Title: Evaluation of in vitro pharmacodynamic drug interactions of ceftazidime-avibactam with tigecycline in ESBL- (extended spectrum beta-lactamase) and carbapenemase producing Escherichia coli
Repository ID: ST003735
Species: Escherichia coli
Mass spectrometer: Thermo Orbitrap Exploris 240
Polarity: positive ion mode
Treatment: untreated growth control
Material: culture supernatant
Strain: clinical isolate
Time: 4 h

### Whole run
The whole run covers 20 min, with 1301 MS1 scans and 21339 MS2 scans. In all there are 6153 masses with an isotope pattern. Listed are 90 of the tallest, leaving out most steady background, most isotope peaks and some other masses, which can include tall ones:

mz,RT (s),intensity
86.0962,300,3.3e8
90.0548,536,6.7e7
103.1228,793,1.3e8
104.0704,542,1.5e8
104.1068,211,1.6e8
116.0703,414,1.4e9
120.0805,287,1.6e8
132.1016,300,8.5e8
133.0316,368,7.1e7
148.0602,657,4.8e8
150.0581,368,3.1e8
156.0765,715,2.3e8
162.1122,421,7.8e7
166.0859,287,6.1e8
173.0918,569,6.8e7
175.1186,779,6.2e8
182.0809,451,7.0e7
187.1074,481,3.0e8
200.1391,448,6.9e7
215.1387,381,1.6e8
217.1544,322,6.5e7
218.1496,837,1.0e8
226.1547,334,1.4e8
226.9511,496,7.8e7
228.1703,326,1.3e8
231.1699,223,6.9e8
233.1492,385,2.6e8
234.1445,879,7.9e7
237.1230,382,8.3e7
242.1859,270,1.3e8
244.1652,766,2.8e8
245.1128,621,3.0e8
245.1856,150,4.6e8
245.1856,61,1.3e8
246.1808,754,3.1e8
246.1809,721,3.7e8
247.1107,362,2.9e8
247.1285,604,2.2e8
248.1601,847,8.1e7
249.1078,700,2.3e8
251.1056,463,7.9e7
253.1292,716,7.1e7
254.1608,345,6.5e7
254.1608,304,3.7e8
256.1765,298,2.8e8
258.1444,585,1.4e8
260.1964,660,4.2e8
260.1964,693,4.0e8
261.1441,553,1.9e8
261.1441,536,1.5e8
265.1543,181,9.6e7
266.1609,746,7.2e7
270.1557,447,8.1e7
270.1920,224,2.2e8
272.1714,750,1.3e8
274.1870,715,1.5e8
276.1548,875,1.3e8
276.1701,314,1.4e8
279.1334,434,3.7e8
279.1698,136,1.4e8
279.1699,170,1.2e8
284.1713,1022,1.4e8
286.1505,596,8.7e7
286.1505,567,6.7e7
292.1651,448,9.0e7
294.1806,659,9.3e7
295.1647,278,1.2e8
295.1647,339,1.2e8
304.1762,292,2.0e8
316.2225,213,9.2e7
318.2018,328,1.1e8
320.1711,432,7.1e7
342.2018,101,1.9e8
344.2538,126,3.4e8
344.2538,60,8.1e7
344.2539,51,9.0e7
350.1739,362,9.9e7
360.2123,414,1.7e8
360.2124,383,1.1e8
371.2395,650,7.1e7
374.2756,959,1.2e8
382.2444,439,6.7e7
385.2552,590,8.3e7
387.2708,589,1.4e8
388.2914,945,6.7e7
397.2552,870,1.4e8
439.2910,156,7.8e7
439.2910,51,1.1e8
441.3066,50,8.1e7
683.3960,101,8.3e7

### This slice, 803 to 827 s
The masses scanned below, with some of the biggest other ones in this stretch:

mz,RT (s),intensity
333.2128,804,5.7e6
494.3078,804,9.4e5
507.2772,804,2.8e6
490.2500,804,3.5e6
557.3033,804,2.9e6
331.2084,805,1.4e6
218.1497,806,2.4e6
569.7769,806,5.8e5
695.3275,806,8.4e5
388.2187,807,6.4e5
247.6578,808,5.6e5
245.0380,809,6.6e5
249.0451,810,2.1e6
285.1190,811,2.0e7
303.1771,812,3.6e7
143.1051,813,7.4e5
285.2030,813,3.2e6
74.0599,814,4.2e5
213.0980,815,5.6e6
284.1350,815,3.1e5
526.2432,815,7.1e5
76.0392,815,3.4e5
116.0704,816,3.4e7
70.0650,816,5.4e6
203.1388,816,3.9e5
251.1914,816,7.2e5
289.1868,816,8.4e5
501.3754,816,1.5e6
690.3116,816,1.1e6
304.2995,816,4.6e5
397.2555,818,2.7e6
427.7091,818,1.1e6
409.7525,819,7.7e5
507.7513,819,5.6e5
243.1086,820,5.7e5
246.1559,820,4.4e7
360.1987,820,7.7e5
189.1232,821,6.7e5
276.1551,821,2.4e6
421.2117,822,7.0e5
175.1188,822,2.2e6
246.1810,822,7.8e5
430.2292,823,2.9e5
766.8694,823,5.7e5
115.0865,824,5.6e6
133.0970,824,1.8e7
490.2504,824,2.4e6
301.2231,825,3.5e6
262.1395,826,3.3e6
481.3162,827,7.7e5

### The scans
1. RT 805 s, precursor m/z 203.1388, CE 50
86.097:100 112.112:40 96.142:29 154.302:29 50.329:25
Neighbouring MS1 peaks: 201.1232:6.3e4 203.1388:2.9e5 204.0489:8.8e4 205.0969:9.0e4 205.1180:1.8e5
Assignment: Ion formula C9H19N2O3+; adduct and structure open. A better scan would help confirm this.
Fragment ions:
- 112.112 = C7H14N+ loss of C2H5NO3
- 86.097 = C5H12N+
Structure candidates for C9H18N2O3 [M+H]+, most likely first:
- Leu-ala, CC(C)CC(N)C(=O)NC(C)C(=O)O, p=0.12
- Ala-Leu, CC(C)CC(NC(=O)C(C)N)C(=O)O, p=0.04
- something else, p=0.84

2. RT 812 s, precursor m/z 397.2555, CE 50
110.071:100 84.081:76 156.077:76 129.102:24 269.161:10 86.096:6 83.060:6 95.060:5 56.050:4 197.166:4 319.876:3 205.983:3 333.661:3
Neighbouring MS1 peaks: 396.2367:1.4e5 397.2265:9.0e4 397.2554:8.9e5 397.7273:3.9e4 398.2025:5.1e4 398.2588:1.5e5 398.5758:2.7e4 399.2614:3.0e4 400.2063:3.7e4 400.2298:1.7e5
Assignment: [M+H]+ of C18H32N6O4; a weak lead is CC(C)CC(NC(=O)C(Cc1cnc[nH]1)NC(=O)C(N)CCCCN)C(=O)O or something close to it. Likely class: Polypeptides.
Fragment ions:
- 269.161 = C12H21N4O3+
- 156.077 = C6H10N3O2+
- 129.102 = C6H13N2O+
- 110.071 = C5H8N3+
- 95.060 = C5H7N2+
- 86.096 = C5H12N+
- 84.081 = C5H10N+
- 83.060 = C4H7N2+

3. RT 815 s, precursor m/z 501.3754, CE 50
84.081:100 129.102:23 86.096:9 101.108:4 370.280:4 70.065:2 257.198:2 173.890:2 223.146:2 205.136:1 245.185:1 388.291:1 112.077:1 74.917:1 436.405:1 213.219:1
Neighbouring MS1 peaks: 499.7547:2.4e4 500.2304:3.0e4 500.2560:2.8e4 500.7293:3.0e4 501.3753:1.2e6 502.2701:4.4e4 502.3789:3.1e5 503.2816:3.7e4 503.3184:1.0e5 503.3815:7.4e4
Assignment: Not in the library, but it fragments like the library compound (CC(C)CC(N)C(=O)NC(CO)C(=O)NC(CCCCN)C(=O)NC(CC(C)C)C(N)=O) offset by +42.0470 = +C3H6. That gives C24H48N6O5 ([M+H]+). Treat the relationship as a lead only.
Fragment ions:
- 129.102 = C6H13N2O+
- 112.077 = C6H10NO+
- 101.108 = C5H13N2+
- 86.096 = C5H12N+
- 84.081 = C5H10N+

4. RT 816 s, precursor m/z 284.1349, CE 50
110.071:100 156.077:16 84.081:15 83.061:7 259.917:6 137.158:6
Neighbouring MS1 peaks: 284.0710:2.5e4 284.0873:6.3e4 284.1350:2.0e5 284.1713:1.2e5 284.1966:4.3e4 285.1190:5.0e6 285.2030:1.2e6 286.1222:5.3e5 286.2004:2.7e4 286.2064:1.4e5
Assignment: Likely formula C11H17N5O4 ([M+H]+, ion C11H18N5O4+).
Fragment ions:
- 156.077 = C6H10N3O2+
- 110.071 = C5H8N3+
- 84.081 = C5H10N+
- 83.061 = C4H7N2+

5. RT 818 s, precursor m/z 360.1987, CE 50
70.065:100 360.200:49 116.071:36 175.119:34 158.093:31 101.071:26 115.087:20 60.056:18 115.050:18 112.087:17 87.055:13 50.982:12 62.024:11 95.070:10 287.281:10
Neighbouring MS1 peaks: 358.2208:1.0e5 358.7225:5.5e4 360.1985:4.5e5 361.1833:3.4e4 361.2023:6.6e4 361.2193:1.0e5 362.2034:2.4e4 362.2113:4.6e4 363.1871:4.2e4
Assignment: Likely formula C13H25N7O5 ([M+H]+, ion C13H26N7O5+). Likely class: Polypeptides.
Fragment ions:
- 360.200 = precursor
- 175.119 = C6H15N4O2+
- 158.093 = C6H12N3O2+
- 116.071 = C5H10NO2+
- 115.087 = C5H11N2O+
- 115.050 = C4H7N2O2+
- 112.087 = C5H10N3+
- 101.071 = C4H9N2O+
- 87.055 = C3H7N2O+
- 70.065 = C4H8N+
- 62.024 = CH4NO2+

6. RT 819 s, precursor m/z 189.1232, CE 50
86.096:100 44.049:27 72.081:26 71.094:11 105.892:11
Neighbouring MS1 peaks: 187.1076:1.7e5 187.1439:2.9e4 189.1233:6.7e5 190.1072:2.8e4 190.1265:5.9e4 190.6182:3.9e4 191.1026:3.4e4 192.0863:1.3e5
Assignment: Ion formula C8H17N2O3+; adduct and structure open. Possibly formed in the source.
Fragment ions:
- 86.096 = C5H12N+
- 72.081 = C4H10N+
- 44.049 = C2H6N+

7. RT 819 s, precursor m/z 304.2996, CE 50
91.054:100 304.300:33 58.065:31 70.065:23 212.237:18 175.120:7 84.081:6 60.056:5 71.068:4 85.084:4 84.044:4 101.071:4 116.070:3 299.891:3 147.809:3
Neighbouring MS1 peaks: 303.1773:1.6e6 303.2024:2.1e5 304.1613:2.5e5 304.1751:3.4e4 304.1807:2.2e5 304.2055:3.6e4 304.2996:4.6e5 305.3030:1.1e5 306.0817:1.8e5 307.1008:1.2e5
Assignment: Benzododecinium, CCCCCCCCCCCC[N+](C)(C)Cc1ccccc1 or a close isomer (C21H38N, [M]+).
Fragment ions:
- 304.300 = precursor
- 212.237 = C14H30N+ loss of C7H8
- 91.054 = C7H7+
- 84.081 = C5H10N+
- 70.065 = C4H8N+
- 58.065 = C3H8N+

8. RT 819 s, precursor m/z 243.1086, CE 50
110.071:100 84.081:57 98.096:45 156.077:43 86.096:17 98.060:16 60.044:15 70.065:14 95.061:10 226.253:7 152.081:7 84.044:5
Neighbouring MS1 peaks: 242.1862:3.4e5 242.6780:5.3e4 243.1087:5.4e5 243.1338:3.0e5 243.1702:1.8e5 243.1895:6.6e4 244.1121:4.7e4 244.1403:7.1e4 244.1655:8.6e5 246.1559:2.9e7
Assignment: Ion formula C9H15N4O4+; adduct and structure open. Likely class: Carboxylic acids and derivatives.
Fragment ions:
- 156.077 = C6H10N3O2+ loss of C3H5NO2
- 152.081 = C7H10N3O+ loss of C2H5NO3
- 110.071 = C5H8N3+
- 98.096 = C6H12N+
- 98.060 = C5H8NO+
- 95.061 = C5H7N2+
- 86.096 = C5H12N+
- 84.081 = C5H10N+
- 84.044 = C4H6NO+
- 70.065 = C4H8N+
- 60.044 = C2H6NO+

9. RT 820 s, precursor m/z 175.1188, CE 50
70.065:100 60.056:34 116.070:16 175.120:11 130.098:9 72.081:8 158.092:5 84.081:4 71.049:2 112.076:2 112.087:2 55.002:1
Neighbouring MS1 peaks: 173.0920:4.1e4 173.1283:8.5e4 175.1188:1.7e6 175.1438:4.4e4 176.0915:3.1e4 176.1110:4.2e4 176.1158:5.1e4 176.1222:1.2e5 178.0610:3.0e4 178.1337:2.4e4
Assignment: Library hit: Arginine; C6H14N4O2; [M+H]+; N=C(N)NCCCC(N)C(=O)O.
Fragment ions:
- 175.120 = precursor
- 158.092 = C6H12N3O2+ loss of NH3
- 130.098 = C5H12N3O+ loss of CH3NO
- 116.070 = C5H10NO2+ (*CCCC(N)C(=O)O)
- 112.087 = C5H10N3+ loss of CH5NO2
- 72.081 = C4H10N+
- 71.049 = C4H7O+
- 70.065 = C4H8N+

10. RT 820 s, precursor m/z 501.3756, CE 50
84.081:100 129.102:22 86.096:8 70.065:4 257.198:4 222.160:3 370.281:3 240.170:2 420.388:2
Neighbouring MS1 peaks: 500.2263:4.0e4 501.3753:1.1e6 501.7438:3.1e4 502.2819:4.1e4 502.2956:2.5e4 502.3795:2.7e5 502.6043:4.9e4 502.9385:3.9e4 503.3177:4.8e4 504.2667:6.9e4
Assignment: Ion formula C24H49N6O5+; adduct and structure open. Likely class: Polypeptides.
Fragment ions:
- 129.102 = C6H13N2O+
- 86.096 = C5H12N+
- 84.081 = C5H10N+
- 70.065 = C4H8N+

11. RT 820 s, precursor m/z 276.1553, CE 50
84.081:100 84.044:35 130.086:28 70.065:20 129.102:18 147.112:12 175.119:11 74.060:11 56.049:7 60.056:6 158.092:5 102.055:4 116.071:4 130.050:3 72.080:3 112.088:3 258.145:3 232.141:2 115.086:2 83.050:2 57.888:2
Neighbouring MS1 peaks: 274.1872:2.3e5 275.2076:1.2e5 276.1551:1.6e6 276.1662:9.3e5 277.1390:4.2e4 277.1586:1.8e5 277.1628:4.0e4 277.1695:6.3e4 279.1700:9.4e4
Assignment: Likely formula C11H21N3O5 ([M+H]+, ion C11H22N3O5+). Likely class: Carboxylic acids and derivatives.
Fragment ions:
- 158.092 = C6H12N3O2+
- 147.112 = C6H15N2O2+
- 130.086 = C6H12NO2+
- 129.102 = C6H13N2O+
- 116.071 = C5H10NO2+
- 102.055 = C4H8NO2+
- 84.081 = C5H10N+
- 84.044 = C4H6NO+
- 74.060 = C3H8NO+
- 70.065 = C4H8N+
- 56.049 = C3H6N+
Structure candidates for C11H21N3O5 [M+H]+, most likely first:
- H-Glu-Lys-OH, NCCCCC(NC(=O)C(N)CCC(=O)O)C(=O)O, p=0.44
- gamma-Glutamyllysine, NCCCCC(NC(=O)CCC(N)C(=O)O)C(=O)O, p=0.20
- lysylglutamic acid, NCCCCC(N)C(=O)NC(CCC(=O)O)C(=O)O, p=0.11
- something else, p=0.25

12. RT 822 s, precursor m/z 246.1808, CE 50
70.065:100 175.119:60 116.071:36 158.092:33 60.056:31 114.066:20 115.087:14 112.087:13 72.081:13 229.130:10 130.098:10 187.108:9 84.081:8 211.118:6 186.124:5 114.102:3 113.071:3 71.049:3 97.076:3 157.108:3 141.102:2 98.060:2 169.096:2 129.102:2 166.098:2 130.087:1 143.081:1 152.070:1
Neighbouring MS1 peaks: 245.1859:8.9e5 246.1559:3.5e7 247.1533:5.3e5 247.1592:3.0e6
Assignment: Likely formula C11H23N3O3 ([M+H]+, ion C11H24N3O3+). Likely class: Carboxylic acids and derivatives. The spectrum may be mixed.
Fragment ions:
- 187.108 = C8H15N2O3+ loss of C3H9N
- 186.124 = C8H16N3O2+ loss of C3H8O
- 158.092 = C6H12N3O2+ loss of C5H12O
- 130.098 = C5H12N3O+
- 116.071 = C5H10NO2+
- 115.087 = C5H11N2O+
- 114.066 = C4H8N3O+
- 112.087 = C5H10N3+
- 84.081 = C5H10N+
- 72.081 = C4H10N+
- 70.065 = C4H8N+

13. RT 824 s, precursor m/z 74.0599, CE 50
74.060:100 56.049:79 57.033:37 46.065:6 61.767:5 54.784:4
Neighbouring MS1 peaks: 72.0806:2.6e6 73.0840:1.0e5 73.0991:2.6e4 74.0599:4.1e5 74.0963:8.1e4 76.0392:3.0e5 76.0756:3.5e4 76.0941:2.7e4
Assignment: Likely formula C3H7NO ([M+H]+, ion C3H8NO+).
Fragment ions:
- 74.060 = precursor
- 57.033 = C3H5O+ loss of NH3
- 56.049 = C3H6N+ loss of H2O
- 46.065 = C2H8N+ loss of CO
Structure candidates for C3H7NO [M+H]+, most likely first:
- Aminoacetone, CC(=O)CN, p=0.39
- Propanamide, CCC(N)=O, p=0.09
- 2-aminoprop-2-en-1-ol, C=C(N)CO, p=0.03
- something else, p=0.49

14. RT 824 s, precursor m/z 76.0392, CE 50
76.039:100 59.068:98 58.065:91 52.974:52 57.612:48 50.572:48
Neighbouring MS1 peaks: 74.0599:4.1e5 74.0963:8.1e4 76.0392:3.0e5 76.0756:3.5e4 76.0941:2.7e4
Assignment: Tentative composition C2H6NO2+. Much of the strong signal is not assigned to this ion.

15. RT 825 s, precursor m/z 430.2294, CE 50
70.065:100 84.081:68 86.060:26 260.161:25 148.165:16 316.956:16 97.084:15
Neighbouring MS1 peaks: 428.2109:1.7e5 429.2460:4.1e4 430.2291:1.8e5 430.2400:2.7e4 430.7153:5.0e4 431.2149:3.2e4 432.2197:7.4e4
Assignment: Small ions: 86.060 C4H8NO+, 84.081 C5H10N+, 70.065 C4H8N+. Possible markers: 84.081 (lysine or pipecolate immonium), 70.065 (proline immonium). No formula scored well. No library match.

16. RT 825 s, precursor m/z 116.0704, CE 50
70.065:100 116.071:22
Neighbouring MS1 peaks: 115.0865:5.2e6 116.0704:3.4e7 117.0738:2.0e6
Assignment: [M+H]+ of C5H9NO2, probably Proline, O=C(O)C1CCCN1. A better scan would help confirm this.
Fragment ions:
- 116.071 = precursor
- 70.065 = C4H8N+ pyrrolinium (proline/pyrrolidine immonium)
Structure candidates for C5H9NO2 [M+H]+, most likely first:
- Proline, O=C(O)C1CCCN1, p=0.86
- something else, p=0.14

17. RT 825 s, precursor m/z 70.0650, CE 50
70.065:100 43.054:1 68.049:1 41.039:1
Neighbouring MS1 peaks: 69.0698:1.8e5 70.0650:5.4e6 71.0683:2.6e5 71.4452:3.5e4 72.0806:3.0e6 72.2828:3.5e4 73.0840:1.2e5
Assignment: Ion formula C4H8N+; adduct and structure open. Possibly formed in the source.
Fragment ions:
- 70.065 = precursor
- 43.054 = C3H7+ loss of HCN
- 41.039 = C3H5+ loss of CH3N

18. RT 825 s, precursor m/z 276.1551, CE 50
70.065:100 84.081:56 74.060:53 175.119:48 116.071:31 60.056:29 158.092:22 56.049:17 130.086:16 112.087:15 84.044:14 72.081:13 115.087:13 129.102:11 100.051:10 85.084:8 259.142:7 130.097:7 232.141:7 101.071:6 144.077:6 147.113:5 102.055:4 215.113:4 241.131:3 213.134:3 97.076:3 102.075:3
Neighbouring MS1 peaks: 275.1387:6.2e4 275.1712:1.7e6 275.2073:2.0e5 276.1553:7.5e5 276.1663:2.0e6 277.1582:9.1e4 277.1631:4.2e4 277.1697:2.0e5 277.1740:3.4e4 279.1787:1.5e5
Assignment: Tentative composition C11H22N3O5+. The spectrum may be mixed.
Fragment ions:
- 158.092 = C6H12N3O2+
- 147.113 = C6H15N2O2+
- 144.077 = C5H10N3O2+
- 130.097 = C5H12N3O+
- 130.086 = C6H12NO2+
- 129.102 = C6H13N2O+
- 116.071 = C5H10NO2+
- 115.087 = C5H11N2O+
- 112.087 = C5H10N3+
- 101.071 = C4H9N2O+
- 100.051 = C3H6N3O+
- 84.081 = C5H10N+
- 84.044 = C4H6NO+
- 74.060 = C3H8NO+
- 72.081 = C4H10N+
- 70.065 = C4H8N+
- 56.049 = C3H6N+

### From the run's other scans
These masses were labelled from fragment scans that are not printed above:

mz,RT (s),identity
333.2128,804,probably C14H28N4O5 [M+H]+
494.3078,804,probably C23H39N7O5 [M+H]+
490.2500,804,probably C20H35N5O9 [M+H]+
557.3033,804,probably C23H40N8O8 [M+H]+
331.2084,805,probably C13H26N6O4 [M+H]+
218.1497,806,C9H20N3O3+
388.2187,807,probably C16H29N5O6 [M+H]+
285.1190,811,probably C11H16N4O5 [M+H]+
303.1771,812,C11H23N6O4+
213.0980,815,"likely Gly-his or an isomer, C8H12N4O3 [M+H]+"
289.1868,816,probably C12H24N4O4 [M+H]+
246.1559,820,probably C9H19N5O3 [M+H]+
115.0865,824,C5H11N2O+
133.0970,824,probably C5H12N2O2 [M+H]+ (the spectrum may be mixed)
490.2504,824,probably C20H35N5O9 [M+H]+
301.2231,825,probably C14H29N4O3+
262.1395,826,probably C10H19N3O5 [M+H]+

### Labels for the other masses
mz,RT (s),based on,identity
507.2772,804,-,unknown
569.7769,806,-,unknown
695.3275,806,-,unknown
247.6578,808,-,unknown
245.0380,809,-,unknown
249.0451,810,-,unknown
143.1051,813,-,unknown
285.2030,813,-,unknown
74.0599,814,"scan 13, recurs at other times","probably C3H7NO [M+H]+ (perhaps background, or a peak's tail)"
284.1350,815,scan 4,probably C11H17N5O4 [M+H]+
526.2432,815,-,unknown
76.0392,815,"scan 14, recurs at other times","tentatively C2H6NO2+ (the spectrum may be mixed) (perhaps background, or a peak's tail)"
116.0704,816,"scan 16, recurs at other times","likely Proline, C5H9NO2 [M+H]+ (perhaps background, or a peak's tail)"
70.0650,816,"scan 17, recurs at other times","C4H8N+ (perhaps background, or a peak's tail)"
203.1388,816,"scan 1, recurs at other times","probably C9H19N2O3+ (perhaps background, or a peak's tail)"
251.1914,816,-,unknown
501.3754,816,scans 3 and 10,probably C24H48N6O5 [M+H]+
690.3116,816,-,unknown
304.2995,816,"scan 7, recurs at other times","Benzododecinium or an isomer, C21H38N [M]+, usually a lab contaminant (perhaps background, or a peak's tail)"
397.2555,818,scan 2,"tentatively CC(C)CC(NC(=O)C(Cc1cnc[nH]1)NC(=O)C(N)CCCCN)C(=O)O or an isomer, C18H32N6O4 [M+H]+"
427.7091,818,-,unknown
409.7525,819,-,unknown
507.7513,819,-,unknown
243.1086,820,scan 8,C9H15N4O4+
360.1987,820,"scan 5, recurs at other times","probably C13H25N7O5 [M+H]+ (perhaps background, or a peak's tail)"
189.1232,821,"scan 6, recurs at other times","C8H17N2O3+ (perhaps background, or a peak's tail)"
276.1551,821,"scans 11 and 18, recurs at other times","probably C11H21N3O5 [M+H]+ (perhaps background, or a peak's tail)"
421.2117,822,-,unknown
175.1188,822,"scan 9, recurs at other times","putatively Arginine, C6H14N4O2 [M+H]+ (perhaps background, or a peak's tail)"
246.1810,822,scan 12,probably C11H23N3O3 [M+H]+ (the spectrum may be mixed)
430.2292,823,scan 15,unknown
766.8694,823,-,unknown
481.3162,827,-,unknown